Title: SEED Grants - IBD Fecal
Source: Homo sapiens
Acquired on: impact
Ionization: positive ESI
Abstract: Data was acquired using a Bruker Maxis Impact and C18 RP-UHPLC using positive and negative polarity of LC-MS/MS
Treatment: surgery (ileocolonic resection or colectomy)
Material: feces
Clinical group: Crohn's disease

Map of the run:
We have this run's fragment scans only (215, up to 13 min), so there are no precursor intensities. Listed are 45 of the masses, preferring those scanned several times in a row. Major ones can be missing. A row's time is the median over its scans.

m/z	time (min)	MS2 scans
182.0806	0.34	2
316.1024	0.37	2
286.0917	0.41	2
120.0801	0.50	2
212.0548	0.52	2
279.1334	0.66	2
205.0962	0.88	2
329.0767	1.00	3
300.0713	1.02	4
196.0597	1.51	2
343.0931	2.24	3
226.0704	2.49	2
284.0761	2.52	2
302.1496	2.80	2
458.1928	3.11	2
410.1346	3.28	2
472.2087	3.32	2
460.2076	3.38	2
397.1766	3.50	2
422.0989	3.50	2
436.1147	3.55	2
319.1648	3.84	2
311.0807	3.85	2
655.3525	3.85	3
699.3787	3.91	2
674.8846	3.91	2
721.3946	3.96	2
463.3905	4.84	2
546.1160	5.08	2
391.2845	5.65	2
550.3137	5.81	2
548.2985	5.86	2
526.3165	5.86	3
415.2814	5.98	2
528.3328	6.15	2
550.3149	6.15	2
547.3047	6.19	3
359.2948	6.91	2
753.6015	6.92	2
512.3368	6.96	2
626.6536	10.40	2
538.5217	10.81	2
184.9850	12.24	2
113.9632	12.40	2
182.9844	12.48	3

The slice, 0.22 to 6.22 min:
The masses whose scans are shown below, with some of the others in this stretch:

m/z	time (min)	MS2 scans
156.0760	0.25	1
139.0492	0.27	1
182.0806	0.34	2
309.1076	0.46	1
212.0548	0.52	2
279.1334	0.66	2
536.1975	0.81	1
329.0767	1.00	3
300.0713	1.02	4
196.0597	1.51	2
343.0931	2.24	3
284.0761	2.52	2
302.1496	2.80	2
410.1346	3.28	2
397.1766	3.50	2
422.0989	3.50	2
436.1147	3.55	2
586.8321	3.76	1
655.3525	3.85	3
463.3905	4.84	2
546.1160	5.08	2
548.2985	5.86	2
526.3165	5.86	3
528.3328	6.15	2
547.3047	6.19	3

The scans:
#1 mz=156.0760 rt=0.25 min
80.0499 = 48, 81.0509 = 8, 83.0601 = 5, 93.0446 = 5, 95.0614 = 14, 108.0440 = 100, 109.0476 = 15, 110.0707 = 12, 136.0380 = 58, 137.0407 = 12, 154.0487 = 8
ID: The ion is C6H10N3O2+.

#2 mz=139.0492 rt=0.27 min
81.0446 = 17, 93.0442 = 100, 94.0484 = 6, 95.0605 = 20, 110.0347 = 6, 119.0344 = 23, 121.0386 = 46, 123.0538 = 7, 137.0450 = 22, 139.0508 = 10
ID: [M+H]+ of C6H6N2O2, probably Urocanic acid, O=C(O)C=Cc1cnc[nH]1. Class: Azoles.
Peaks:
- m/z 121.0386 C6H5N2O+
- m/z 95.0605 C5H7N2+
- m/z 93.0442 C5H5N2+
- m/z 81.0446 C4H5N2+
Chance of each structure for C6H6N2O2 [M+H]+:
- 85% Urocanic acid, O=C(O)C=Cc1cnc[nH]1
- 15% not listed

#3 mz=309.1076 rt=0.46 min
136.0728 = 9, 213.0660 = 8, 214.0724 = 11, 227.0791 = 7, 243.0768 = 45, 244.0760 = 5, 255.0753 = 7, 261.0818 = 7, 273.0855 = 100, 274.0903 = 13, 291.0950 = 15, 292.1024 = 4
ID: Best ion formula, uncertain: C14H17N2O6+.
Peaks:
- m/z 291.0950 C14H15N2O5+
- m/z 273.0855 C14H13N2O4+
- m/z 255.0753 C14H11N2O3+
- m/z 243.0768 C13H11N2O3+
- m/z 214.0724 C12H10N2O2+•
- m/z 213.0660 C12H9N2O2+

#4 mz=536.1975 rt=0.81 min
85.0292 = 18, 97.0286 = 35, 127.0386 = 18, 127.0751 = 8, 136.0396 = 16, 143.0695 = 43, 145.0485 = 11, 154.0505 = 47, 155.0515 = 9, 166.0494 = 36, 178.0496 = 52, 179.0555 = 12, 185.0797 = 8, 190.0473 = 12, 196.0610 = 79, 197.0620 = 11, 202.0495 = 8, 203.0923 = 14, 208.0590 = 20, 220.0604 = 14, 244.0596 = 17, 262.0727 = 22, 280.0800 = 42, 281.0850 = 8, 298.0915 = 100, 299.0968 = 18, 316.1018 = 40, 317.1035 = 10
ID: Likely formula C22H33NO14 ([M+H]+, ion C22H34NO14+). A better scan would help confirm this.
Peaks:
- m/z 316.1018 C13H18NO8+
- m/z 298.0915 C13H16NO7+
- m/z 280.0800 C13H14NO6+
- m/z 244.0596 C13H10NO4+
- m/z 220.0604 C11H10NO4+
- m/z 208.0590 C10H10NO4+
- m/z 203.0923 C12H13NO2+•
- m/z 202.0495 C11H8NO3+
- m/z 185.0797 C9H13O4+
- m/z 178.0496 C9H8NO3+
- m/z 166.0494 C8H8NO3+
- m/z 145.0485 C6H9O4+
- m/z 143.0695 C7H11O3+
- m/z 136.0396 C7H6NO2+
- m/z 127.0751 C7H11O2+
- m/z 127.0386 C6H7O3+
- m/z 97.0286 C5H5O2+

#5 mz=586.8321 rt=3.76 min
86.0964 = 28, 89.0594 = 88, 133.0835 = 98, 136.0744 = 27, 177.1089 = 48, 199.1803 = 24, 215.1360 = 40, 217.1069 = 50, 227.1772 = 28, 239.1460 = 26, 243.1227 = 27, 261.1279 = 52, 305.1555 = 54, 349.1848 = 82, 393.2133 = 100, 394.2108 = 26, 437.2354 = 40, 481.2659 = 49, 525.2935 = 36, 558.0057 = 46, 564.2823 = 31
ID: Low-mass fragments fit 89.0594 C4H9O2+, 86.0964 C5H12N+. Possible markers: 89.0594 (polyethylene glycol unit), 86.0964 (leucine or isoleucine immonium). No confident formula. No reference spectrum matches.

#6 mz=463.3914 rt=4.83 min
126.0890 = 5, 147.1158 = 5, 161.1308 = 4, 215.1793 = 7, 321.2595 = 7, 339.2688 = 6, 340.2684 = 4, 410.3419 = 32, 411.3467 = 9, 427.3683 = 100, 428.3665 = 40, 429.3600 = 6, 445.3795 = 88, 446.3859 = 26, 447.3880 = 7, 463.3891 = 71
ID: Likely formula C28H50N2O3 ([M+H]+, ion C28H51N2O3+). Class: Steroids and steroid derivatives. A better scan would help confirm this.
Peaks:
- m/z 463.3891 C28H51N2O3+ precursor
- m/z 446.3859 C28H50N2O2+•
- m/z 445.3795 C28H49N2O2+
- m/z 427.3683 C28H47N2O+
- m/z 410.3419 C28H44NO+
- m/z 215.1793 C16H23+
- m/z 161.1308 C12H17+
- m/z 147.1158 C11H15+

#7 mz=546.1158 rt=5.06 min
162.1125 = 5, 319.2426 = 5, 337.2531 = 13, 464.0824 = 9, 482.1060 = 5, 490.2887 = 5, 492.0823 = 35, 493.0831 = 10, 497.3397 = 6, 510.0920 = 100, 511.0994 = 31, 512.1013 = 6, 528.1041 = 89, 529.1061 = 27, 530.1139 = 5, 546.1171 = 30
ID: Likely formula C27H19N3O10 ([M+H]+, ion C27H20N3O10+).
Peaks:
- m/z 546.1171 C27H20N3O10+ precursor
- m/z 528.1041 C27H18N3O9+
- m/z 511.0994 C27H17N3O8+•
- m/z 510.0920 C27H16N3O8+
- m/z 492.0823 C27H14N3O7+
Chance of each structure for C27H19N3O10 [M+H]+:
- 16% O=C(O)c1cc(N=C2C=C(Nc3ccc(O)c(C(=O)O)c3)C(=Nc3ccc(O)c(C(=O)O)c3)C=C2O)ccc1O
- 84% not listed

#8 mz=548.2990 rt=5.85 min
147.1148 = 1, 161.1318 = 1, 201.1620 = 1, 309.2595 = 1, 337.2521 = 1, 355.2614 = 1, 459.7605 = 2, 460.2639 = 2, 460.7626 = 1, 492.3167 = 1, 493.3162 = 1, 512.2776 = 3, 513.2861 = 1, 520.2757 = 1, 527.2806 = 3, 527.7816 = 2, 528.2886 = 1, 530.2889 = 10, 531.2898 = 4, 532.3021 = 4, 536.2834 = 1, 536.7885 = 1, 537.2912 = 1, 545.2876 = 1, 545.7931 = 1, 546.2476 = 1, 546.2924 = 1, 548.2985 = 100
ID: Best ion formula, uncertain: C33H42NO6+.

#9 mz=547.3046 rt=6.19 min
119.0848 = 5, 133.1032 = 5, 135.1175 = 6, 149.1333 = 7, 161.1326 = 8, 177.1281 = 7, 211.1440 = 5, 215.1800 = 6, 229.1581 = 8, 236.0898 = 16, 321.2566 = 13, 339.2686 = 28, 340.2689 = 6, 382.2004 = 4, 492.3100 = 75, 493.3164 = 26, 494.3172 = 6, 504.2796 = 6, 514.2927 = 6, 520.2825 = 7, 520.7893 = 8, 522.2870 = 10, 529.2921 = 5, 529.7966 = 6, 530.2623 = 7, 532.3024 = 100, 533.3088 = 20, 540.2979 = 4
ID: Low-mass fragments fit 161.1326 C12H17+, 119.0848 C9H11+. No confident formula. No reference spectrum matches.

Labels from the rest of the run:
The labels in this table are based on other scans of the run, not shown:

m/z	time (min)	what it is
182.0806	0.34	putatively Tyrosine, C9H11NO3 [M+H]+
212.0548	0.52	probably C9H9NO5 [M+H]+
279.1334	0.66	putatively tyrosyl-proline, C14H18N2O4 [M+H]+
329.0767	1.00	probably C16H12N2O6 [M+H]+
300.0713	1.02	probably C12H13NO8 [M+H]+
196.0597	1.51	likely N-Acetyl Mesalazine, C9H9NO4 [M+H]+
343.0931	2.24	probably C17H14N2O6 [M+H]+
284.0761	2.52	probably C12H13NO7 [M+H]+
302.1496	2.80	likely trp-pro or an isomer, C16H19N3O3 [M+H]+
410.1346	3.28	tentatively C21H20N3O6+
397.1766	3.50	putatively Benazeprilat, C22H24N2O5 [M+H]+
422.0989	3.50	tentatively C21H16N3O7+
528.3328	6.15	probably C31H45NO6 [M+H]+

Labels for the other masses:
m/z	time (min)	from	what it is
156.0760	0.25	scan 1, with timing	probably [M+NH4]+ of the molecule that gives 139.0492 (likely Urocanic acid)
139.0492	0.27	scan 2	likely Urocanic acid, C6H6N2O2 [M+H]+
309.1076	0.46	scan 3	tentatively C14H17N2O6+
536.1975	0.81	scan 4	probably C22H33NO14 [M+H]+
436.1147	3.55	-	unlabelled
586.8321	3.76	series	likely an ethoxylated polymer, in a series 44.026 Da apart in neutral mass
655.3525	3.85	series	likely an ethoxylated polymer, in a series 44.026 Da apart in neutral mass
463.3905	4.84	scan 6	probably C28H50N2O3 [M+H]+
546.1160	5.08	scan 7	probably C27H19N3O10 [M+H]+
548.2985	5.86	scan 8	tentatively C33H42NO6+
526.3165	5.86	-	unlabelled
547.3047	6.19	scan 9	unlabelled

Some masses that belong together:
- At 0.27 min, 2 masses probably come from one molecule, likely Urocanic acid (C6H6N2O2): 139.0492 [M+H]+ and 156.0760 [M+NH4]+.